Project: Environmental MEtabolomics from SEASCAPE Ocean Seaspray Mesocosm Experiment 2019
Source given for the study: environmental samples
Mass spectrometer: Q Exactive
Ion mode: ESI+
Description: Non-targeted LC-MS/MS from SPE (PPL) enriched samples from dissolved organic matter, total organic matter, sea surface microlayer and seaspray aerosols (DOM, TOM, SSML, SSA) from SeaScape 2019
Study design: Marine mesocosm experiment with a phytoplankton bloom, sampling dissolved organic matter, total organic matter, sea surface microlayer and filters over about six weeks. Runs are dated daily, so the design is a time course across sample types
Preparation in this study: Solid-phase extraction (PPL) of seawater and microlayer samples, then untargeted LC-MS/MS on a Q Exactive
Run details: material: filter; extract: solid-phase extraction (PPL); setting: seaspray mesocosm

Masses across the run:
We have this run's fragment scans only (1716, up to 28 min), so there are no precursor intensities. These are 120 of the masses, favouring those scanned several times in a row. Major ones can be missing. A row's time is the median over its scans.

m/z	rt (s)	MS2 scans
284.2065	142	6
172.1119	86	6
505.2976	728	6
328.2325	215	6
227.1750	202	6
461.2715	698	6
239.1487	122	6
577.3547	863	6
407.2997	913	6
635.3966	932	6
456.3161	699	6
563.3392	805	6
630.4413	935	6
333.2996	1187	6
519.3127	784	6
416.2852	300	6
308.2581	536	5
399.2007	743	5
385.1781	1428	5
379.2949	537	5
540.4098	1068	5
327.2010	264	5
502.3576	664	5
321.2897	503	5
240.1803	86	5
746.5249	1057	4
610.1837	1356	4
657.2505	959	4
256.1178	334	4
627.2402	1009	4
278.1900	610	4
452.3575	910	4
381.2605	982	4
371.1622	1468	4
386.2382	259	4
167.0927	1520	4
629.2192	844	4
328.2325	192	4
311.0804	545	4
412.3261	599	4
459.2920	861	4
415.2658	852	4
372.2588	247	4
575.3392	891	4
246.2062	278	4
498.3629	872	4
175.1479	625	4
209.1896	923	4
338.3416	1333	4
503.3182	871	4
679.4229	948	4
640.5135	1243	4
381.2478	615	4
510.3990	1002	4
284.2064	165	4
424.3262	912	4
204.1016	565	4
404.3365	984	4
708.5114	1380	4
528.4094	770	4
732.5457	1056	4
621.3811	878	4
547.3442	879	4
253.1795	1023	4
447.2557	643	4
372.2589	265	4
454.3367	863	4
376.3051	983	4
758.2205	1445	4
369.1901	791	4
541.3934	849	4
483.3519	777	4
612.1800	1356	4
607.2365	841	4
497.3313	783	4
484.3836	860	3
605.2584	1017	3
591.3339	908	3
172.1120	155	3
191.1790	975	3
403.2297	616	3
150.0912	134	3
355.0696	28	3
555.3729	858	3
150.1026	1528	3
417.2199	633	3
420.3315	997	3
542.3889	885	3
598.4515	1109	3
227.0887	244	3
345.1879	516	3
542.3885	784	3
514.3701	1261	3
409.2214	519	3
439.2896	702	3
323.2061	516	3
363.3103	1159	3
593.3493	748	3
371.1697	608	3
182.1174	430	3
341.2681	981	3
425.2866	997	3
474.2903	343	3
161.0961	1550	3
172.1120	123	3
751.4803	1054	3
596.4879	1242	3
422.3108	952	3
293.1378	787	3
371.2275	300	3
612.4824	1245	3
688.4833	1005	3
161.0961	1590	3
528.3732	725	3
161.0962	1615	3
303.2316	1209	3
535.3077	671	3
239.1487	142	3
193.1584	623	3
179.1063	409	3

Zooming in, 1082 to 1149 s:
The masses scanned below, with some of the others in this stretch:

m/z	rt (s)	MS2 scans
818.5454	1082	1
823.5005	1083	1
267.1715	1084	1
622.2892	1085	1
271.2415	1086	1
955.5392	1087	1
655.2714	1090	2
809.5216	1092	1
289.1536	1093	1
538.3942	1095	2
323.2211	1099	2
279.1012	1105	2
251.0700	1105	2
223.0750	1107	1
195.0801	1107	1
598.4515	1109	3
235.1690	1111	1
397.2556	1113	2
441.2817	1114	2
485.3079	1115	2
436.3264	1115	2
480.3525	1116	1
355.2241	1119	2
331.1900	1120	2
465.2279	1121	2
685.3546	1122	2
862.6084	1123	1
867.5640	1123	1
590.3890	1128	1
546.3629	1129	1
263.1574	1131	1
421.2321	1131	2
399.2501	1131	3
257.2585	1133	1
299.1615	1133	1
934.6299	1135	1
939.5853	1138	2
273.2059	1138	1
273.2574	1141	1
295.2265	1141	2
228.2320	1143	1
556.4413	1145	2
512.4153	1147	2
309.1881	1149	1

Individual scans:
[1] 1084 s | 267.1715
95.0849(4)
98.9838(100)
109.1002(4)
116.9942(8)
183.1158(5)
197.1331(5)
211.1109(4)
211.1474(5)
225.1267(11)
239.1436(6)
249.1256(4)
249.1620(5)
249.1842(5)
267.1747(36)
Likely formula C12H27O4P ([M+H]+, ion C12H28O4P+). Confidence 0.91.
Peak formulas, by exact mass:
95.0849: C7H11+
98.9838: H4O4P+
109.1002: C8H13+
Ranked candidates for C12H27O4P [M+H]+:
Tributyl phosphate, CCCCOP(=O)(OCCCC)OCCCC, p=18%
something else, p=82%

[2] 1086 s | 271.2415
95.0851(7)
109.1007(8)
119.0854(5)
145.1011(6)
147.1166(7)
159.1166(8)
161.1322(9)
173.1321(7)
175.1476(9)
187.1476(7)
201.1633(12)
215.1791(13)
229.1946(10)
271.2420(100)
The ion is C20H31+. Confidence 1.00.
Peak formulas, by exact mass:
95.0851: C7H11+
109.1007: C8H13+
119.0854: C9H11+
145.1011: C11H13+
147.1166: C11H15+
159.1166: C12H15+
161.1322: C12H17+
173.1321: C13H17+
175.1476: C13H19+
187.1476: C14H19+
201.1633: C15H21+
215.1791: C16H23+
229.1946: C17H25+
271.2420: precursor

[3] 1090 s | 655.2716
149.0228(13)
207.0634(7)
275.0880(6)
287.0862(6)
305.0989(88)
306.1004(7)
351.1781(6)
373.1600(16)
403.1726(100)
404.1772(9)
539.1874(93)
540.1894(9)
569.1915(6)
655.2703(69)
Likely formula C33H44O12 ([M+Na]+, ion C33H44NaO12+). Confidence 0.95.
Peak formulas, by exact mass:
149.0228: C8H5O3+
275.0880: C13H16NaO5+
305.0989: C14H18NaO6+
351.1781: C17H28NaO6+
403.1726: C20H28NaO7+
539.1874: C27H32NaO10+
655.2703: precursor

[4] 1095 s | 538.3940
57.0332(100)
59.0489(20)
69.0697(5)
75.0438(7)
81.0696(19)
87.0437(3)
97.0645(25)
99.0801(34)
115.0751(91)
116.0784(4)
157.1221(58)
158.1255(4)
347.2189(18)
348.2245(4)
Likely formula C27H52O9 ([M+NH4]+, ion C27H56NO9+). Confidence 0.92.
Peak formulas, by exact mass:
57.0332: C3H5O+
59.0489: C3H7O+
69.0697: C5H9+
75.0438: C3H7O2+
81.0696: C6H9+
97.0645: C6H9O+
99.0801: C6H11O+
115.0751: C6H11O2+
157.1221: C9H17O2+

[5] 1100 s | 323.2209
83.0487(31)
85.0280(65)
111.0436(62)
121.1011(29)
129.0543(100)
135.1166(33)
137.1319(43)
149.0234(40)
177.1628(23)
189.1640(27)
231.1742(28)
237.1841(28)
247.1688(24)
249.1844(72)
Best ion formula, uncertain: C19H31O4+. Confidence 0.81.
Peak formulas, by exact mass:
83.0487: C5H7O+
85.0280: C4H5O2+
111.0436: C6H7O2+
121.1011: C9H13+
129.0543: C6H9O3+
135.1166: C10H15+
137.1319: C10H17+
149.0234: C8H5O3+
177.1628: C13H21+
189.1640: C14H21+
231.1742: C16H23O+
237.1841: C15H25O2+
247.1688: C16H23O2+
249.1844: C16H25O2+

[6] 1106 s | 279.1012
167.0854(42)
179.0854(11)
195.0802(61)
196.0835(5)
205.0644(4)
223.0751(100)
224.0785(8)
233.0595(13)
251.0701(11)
The ion is C18H15O3+. Confidence 1.00.
Peak formulas, by exact mass:
167.0854: C13H11+
179.0854: C14H11+
195.0802: C14H11O+
205.0644: C15H9O+
223.0751: C15H11O2+
233.0595: C16H9O2+
251.0701: C16H11O3+

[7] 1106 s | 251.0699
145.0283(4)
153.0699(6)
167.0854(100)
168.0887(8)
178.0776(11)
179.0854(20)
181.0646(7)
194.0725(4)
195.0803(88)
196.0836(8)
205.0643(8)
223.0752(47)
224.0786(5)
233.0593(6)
The ion is C16H11O3+. Confidence 1.00.
Peak formulas, by exact mass:
145.0283: C9H5O2+
153.0699: C12H9+
167.0854: C13H11+
178.0776: C14H10+•
179.0854: C14H11+
181.0646: C13H9O+
195.0803: C14H11O+
205.0643: C15H9O+
223.0752: C15H11O2+
233.0593: C16H9O2+

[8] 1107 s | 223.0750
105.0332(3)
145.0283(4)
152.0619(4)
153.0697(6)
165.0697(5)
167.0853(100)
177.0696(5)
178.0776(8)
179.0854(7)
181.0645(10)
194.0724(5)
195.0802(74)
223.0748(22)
The ion is C15H11O2+. Confidence 1.00.
Peak formulas, by exact mass:
145.0283: C9H5O2+
153.0697: C12H9+
165.0697: C13H9+
167.0853: C13H11+
177.0696: C14H9+
179.0854: C14H11+
181.0645: C13H9O+
195.0802: C14H11O+
223.0748: precursor

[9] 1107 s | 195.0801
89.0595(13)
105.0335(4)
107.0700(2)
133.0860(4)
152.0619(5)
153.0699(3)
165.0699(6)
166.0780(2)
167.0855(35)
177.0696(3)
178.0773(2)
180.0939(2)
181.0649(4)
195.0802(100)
The ion is C14H11O+. Confidence 1.00.
Peak formulas, by exact mass:
105.0335: C7H5O+
152.0619: C12H8+•
153.0699: C12H9+
165.0699: C13H9+
167.0855: C13H11+
177.0696: C14H9+
181.0649: C13H9O+
195.0802: precursor

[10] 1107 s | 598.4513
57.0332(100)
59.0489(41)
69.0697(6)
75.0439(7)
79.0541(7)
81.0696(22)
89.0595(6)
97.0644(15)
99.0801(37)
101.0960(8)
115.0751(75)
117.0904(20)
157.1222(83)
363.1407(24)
Likely formula C30H60O10 ([M+NH4]+, ion C30H64NO10+). Confidence 0.92.
Peak formulas, by exact mass:
57.0332: C3H5O+
59.0489: C3H7O+
69.0697: C5H9+
75.0439: C3H7O2+
79.0541: C6H7+
81.0696: C6H9+
89.0595: C4H9O2+
97.0644: C6H9O+
99.0801: C6H11O+
101.0960: C6H13O+
115.0751: C6H11O2+
117.0904: C6H13O2+
157.1222: C9H17O2+
Ranked candidates for C30H60O10 [M+NH4]+:
C=CCOCC(C)OCC(C)OCC(C)OCC(C)OCC(C)OCC(C)OCC(C)OCC(C)OCC(C)O (in silico), p=18%
C=CCOC(C)COC(C)COC(C)COC(C)COC(C)COC(C)COC(C)COC(C)COC(C)CO (in silico), p=5%
something else, p=77%

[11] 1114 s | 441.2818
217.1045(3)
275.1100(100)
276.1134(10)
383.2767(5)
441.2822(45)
Likely formula C22H42O7 ([M+Na]+, ion C22H42NaO7+). This ion alone may not settle the call. Confidence 0.90.
Peak formulas, by exact mass:
275.1100: C10H20NaO7+
383.2767: C20H40NaO5+
441.2822: precursor

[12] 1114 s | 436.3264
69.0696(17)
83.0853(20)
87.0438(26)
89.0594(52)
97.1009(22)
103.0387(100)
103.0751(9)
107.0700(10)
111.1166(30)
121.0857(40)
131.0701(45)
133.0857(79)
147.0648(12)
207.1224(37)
Appears at about the same time as scan 11, and the two masses fit one molecule, C22H42O7, as [M+Na]+ there and [M+NH4]+ here. That would make the ion C22H46NO7+.
Peak formulas, by exact mass:
69.0696: C5H9+
83.0853: C6H11+
87.0438: C4H7O2+
89.0594: C4H9O2+
97.1009: C7H13+
103.0387: C4H7O3+
103.0751: C5H11O2+
107.0700: C4H11O3+
111.1166: C8H15+
121.0857: C5H13O3+
131.0701: C6H11O3+
133.0857: C6H13O3+
147.0648: C6H11O4+
207.1224: C9H19O5+

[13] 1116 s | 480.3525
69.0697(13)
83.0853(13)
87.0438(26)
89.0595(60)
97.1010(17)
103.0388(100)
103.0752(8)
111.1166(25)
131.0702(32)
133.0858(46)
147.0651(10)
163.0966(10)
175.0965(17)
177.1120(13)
Likely formula C24H46O8 ([M+NH4]+, ion C24H50NO8+). Confidence 0.95.
Peak formulas, by exact mass:
69.0697: C5H9+
83.0853: C6H11+
87.0438: C4H7O2+
89.0595: C4H9O2+
97.1010: C7H13+
103.0388: C4H7O3+
103.0752: C5H11O2+
111.1166: C8H15+
131.0702: C6H11O3+
133.0858: C6H13O3+
147.0651: C6H11O4+
163.0966: C7H15O4+
175.0965: C8H15O4+
177.1120: C8H17O4+

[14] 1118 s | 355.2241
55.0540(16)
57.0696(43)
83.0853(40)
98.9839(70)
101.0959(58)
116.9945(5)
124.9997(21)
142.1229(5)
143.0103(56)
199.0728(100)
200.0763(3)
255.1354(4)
Likely formula C16H35O6P ([M+H]+, ion C16H36O6P+). Confidence 0.97.
Peak formulas, by exact mass:
55.0540: C4H7+
57.0696: C4H9+
83.0853: C6H11+
98.9839: H4O4P+
101.0959: C6H13O+
124.9997: C2H6O4P+
143.0103: C2H8O5P+
199.0728: C6H16O5P+
Ranked candidates for C16H35O6P [M+H]+:
CCCCOCCOP(=O)(OCCCC)OCCOCCCC (in silico), p=22%
something else, p=78%

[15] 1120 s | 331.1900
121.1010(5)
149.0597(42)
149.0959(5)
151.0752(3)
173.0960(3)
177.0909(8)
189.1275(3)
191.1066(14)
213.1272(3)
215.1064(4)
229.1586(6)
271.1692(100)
Likely formula C20H26O4 ([M+H]+, ion C20H27O4+). Confidence 0.84.
Peak formulas, by exact mass:
121.1010: C9H13+
149.0597: C9H9O2+
149.0959: C10H13O+
177.0909: C11H13O2+
191.1066: C12H15O2+
229.1586: C16H21O+
271.1692: C18H23O2+

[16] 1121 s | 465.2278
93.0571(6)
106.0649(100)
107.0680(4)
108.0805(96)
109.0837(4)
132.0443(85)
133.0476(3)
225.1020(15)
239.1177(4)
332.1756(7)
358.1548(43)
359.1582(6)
Likely formula C29H28N4O2 ([M+H]+, ion C29H29N4O2+). Confidence 0.99. Class: Benzene and substituted derivatives.
Peak formulas, by exact mass:
106.0649: C7H8N+
108.0805: C7H10N+
132.0443: C8H6NO+
225.1020: C14H13N2O+
239.1177: C15H15N2O+
332.1756: C21H22N3O+
358.1548: C22H20N3O2+

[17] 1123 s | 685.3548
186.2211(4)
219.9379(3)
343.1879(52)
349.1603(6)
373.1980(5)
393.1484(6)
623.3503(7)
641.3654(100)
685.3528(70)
Likely formula C36H54O11 ([M+Na]+, ion C36H54NaO11+). Confidence 0.91.
Peak formulas, by exact mass:
343.1879: C19H28NaO4+
373.1980: C20H30NaO5+
641.3654: C35H54NaO9+
685.3528: precursor

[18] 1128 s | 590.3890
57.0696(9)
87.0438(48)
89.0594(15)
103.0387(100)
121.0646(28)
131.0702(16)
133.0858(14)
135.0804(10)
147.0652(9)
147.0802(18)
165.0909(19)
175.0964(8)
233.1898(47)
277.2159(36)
Likely formula C30H52O10 ([M+NH4]+, ion C30H56NO10+). Confidence 0.98.
Peak formulas, by exact mass:
57.0696: C4H9+
87.0438: C4H7O2+
89.0594: C4H9O2+
103.0387: C4H7O3+
121.0646: C8H9O+
131.0702: C6H11O3+
133.0858: C6H13O3+
135.0804: C9H11O+
147.0652: C6H11O4+
147.0802: C10H11O+
165.0909: C10H13O2+
175.0964: C8H15O4+
233.1898: C16H25O+
277.2159: C18H29O2+
Ranked candidates for C30H52O10 [M+NH4]+:
CC(C)(C)CC(C)(C)c1ccc(OCCOCCOCCOCCOCCOCCOCCOCC(=O)O)cc1 (in silico), p=18%
CCCCCCCCc1ccc(OCCOCCOCCOCCOCCOCCOCCOCC(=O)O)cc1, p=7%
something else, p=75%

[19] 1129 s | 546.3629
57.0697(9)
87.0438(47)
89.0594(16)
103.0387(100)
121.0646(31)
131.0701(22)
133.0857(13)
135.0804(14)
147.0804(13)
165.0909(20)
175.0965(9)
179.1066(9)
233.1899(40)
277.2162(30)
Likely formula C28H48O9 ([M+NH4]+, ion C28H52NO9+). Confidence 0.98.
Peak formulas, by exact mass:
57.0697: C4H9+
87.0438: C4H7O2+
89.0594: C4H9O2+
103.0387: C4H7O3+
121.0646: C8H9O+
131.0701: C6H11O3+
133.0857: C6H13O3+
135.0804: C9H11O+
147.0804: C10H11O+
165.0909: C10H13O2+
175.0965: C8H15O4+
179.1066: C11H15O2+
233.1899: C16H25O+
277.2162: C18H29O2+
Ranked candidates for C28H48O9 [M+NH4]+:
CC(C)(C)CC(C)(C)c1ccc(OCCOCCOCCOCCOCCOCCOCC(=O)O)cc1 (in silico), p=22%
CCCCCCCCc1ccc(OCCOCCOCCOCCOCCOCCOCC(=O)O)cc1, p=6%
something else, p=72%

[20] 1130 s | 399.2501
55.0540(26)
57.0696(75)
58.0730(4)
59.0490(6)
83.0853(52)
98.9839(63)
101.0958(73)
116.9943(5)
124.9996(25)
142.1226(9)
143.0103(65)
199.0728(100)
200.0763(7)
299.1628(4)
C18H39O7P, seen as [M+H]+. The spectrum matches Tri(butoxyethyl)phosphate, CCCCOCCOP(=O)(OCCOCCCC)OCCOCCCC (MSI level 2).
Peak formulas, by exact mass:
55.0540: C4H7+
57.0696: C4H9+
59.0490: C3H7O+
83.0853: C6H11+
98.9839: H4O4P+
101.0958: C6H13O+
124.9996: C2H6O4P+
143.0103: C2H8O5P+
199.0728: C6H16O5P+

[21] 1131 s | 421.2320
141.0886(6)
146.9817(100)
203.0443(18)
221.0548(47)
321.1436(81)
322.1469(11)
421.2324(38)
Comes out with scan 20, and the two masses fit one molecule, C18H39O7P, as [M+H]+ there and [M+Na]+ here. So this ion is probably C18H39NaO7P+.
Peak formulas, by exact mass:
141.0886: C6H14NaO2+
146.9817: C2H5NaO4P+
203.0443: C6H13NaO4P+
221.0548: C6H15NaO5P+
321.1436: C12H27NaO6P+
421.2324: precursor
Ranked candidates for C18H39O7P [M+Na]+:
Tri(butoxyethyl)phosphate, CCCCOCCOP(=O)(OCCOCCCC)OCCOCCCC, p=17%
something else, p=83%

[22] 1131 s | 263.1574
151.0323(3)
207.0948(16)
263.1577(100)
Likely formula C15H22N2S ([M+H]+, ion C15H23N2S+). Confidence 0.93.
Peak formulas, by exact mass:
151.0323: C7H7N2S+
207.0948: C11H15N2S+
263.1577: precursor
Ranked candidates for C15H22N2S [M+H]+:
N,N-dibutyl-1,3-benzothiazol-2-amine, CCCCN(CCCC)c1nc2ccccc2s1, p=49%
1-butyl-2-butylsulfanylbenzimidazole, CCCCSc1nc2ccccc2n1CCCC, p=3%
something else, p=48%

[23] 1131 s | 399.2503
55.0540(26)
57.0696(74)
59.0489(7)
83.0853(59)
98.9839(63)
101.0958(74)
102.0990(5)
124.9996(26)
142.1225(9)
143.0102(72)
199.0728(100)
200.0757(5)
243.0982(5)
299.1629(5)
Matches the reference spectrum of Tri(butoxyethyl)phosphate. Formula C18H39O7P, ion [M+H]+, structure CCCCOCCOP(=O)(OCCOCCCC)OCCOCCCC.
Peak formulas, by exact mass:
55.0540: C4H7+
57.0696: C4H9+
59.0489: C3H7O+
83.0853: C6H11+
98.9839: H4O4P+
101.0958: C6H13O+
124.9996: C2H6O4P+
143.0102: C2H8O5P+
199.0728: C6H16O5P+
243.0982: C8H20O6P+

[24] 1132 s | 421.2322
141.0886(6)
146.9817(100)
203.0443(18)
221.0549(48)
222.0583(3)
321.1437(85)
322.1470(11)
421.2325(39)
Comes out with scan 20, and the two masses fit one molecule, C18H39O7P, as [M+H]+ there and [M+Na]+ here. The ion is then C18H39NaO7P+.
Peak formulas, by exact mass:
141.0886: C6H14NaO2+
146.9817: C2H5NaO4P+
203.0443: C6H13NaO4P+
221.0549: C6H15NaO5P+
321.1437: C12H27NaO6P+
421.2325: precursor
Ranked candidates for C18H39O7P [M+Na]+:
Tri(butoxyethyl)phosphate, CCCCOCCOP(=O)(OCCOCCCC)OCCOCCCC, p=17%
something else, p=83%

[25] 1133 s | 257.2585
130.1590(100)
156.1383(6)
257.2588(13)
Likely formula C15H32N2O ([M+H]+, ion C15H33N2O+). Confidence 0.94.
Peak formulas, by exact mass:
130.1590: C8H20N+
156.1383: C9H18NO+
257.2588: precursor
Ranked candidates for C15H32N2O [M+H]+:
1,1-dibutyl-3-hexylurea, CCCCCCNC(=O)N(CCCC)CCCC, p=12%
something else, p=88%

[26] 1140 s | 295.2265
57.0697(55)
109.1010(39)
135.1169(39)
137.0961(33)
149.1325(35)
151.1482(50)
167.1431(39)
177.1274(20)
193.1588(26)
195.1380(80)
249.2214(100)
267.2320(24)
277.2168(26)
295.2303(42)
The ion is C18H31O3+. Confidence 0.99.
Peak formulas, by exact mass:
57.0697: C4H9+
109.1010: C8H13+
135.1169: C10H15+
137.0961: C9H13O+
149.1325: C11H17+
151.1482: C11H19+
167.1431: C11H19O+
177.1274: C12H17O+
193.1588: C13H21O+
195.1380: C12H19O2+
249.2214: C17H29O+
267.2320: C17H31O2+

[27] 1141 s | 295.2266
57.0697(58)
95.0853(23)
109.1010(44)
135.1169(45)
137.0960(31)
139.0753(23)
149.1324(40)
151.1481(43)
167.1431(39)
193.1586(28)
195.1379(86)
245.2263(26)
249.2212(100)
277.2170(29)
The ion is C18H31O3+. Confidence 0.99.
Peak formulas, by exact mass:
57.0697: C4H9+
95.0853: C7H11+
109.1010: C8H13+
135.1169: C10H15+
137.0960: C9H13O+
139.0753: C8H11O2+
149.1324: C11H17+
151.1481: C11H19+
167.1431: C11H19O+
193.1586: C13H21O+
195.1379: C12H19O2+
249.2212: C17H29O+

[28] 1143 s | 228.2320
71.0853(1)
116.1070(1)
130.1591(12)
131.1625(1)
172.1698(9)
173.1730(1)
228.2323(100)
Likely formula C14H29NO ([M+H]+, ion C14H30NO+). Confidence 0.99.
Peak formulas, by exact mass:
71.0853: C5H11+
116.1070: C6H14NO+
130.1591: C8H20N+
172.1698: C10H22NO+
228.2323: precursor

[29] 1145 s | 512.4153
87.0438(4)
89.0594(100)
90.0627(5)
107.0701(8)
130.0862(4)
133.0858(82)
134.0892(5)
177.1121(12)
Likely formula C26H54O8 ([M+NH4]+, ion C26H58NO8+). Confidence 0.93.
Peak formulas, by exact mass:
89.0594: C4H9O2+
107.0701: C4H11O3+
133.0858: C6H13O3+
177.1121: C8H17O4+
Ranked candidates for C26H54O8 [M+NH4]+:
Dodecylheptaglycol, CCCCCCCCCCCCOCCOCCOCCOCCOCCOCCOCCO, p=32%
CCCCCCCCCCC(C)OCCOCCOCCOCCOCCOCCOCCO (in silico), p=4%
something else, p=64%

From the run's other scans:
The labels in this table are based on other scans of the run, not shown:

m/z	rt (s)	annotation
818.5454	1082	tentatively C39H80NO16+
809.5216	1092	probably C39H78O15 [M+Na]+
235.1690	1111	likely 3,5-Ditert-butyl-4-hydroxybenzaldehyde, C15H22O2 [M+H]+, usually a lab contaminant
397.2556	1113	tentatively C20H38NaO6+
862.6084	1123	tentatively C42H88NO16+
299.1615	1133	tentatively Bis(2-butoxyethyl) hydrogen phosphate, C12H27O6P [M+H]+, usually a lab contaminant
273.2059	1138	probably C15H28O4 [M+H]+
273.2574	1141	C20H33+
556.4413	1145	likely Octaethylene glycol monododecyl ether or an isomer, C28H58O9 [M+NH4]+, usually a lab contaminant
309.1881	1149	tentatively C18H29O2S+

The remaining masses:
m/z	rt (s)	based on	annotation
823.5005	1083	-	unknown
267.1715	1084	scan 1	probably C12H27O4P [M+H]+
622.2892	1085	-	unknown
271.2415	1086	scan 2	C20H31+
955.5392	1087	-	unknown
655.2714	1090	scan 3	probably C33H44O12 [M+Na]+
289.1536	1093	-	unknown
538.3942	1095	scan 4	probably C27H52O9 [M+NH4]+
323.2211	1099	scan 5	tentatively C19H31O4+
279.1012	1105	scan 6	C18H15O3+
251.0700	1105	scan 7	C16H11O3+
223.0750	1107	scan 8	C15H11O2+
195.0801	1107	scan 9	C14H11O+
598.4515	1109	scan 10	probably C30H60O10 [M+NH4]+
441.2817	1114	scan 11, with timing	probably [M+Na]+ of the molecule that gives 436.3264 (C22H42O7)
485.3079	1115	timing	probably [M+Na]+ of the molecule that gives 480.3525 (C24H46O8)
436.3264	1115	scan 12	probably C22H42O7 [M+NH4]+
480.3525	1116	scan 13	probably C24H46O8 [M+NH4]+
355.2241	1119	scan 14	probably C16H35O6P [M+H]+
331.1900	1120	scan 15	probably C20H26O4 [M+H]+
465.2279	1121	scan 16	probably C29H28N4O2 [M+H]+
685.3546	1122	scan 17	probably C36H54O11 [M+Na]+
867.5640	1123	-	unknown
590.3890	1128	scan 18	probably C30H52O10 [M+NH4]+
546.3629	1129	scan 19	probably C28H48O9 [M+NH4]+
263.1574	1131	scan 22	probably C15H22N2S [M+H]+
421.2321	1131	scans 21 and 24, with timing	probably [M+Na]+ of the molecule that gives 399.2501 (putatively Tri(butoxyethyl)phosphate), usually a lab contaminant
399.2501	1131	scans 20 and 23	putatively Tri(butoxyethyl)phosphate, C18H39O7P [M+H]+, usually a lab contaminant
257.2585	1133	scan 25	probably C15H32N2O [M+H]+
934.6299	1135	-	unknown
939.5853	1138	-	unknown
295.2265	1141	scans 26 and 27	C18H31O3+
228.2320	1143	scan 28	probably C14H29NO [M+H]+
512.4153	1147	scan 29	probably C26H54O8 [M+NH4]+

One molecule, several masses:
- At 1115 s, 2 masses probably come from one molecule, C22H42O7: 436.3264 [M+NH4]+ and 441.2817 [M+Na]+.
- At 1116 s, 2 masses probably come from one molecule, C24H46O8: 480.3525 [M+NH4]+ and 485.3079 [M+Na]+.
- At 1131 s, 2 masses probably come from one molecule, putatively Tri(butoxyethyl)phosphate (C18H39O7P), usually a lab contaminant: 399.2501 [M+H]+ and 421.2321 [M+Na]+.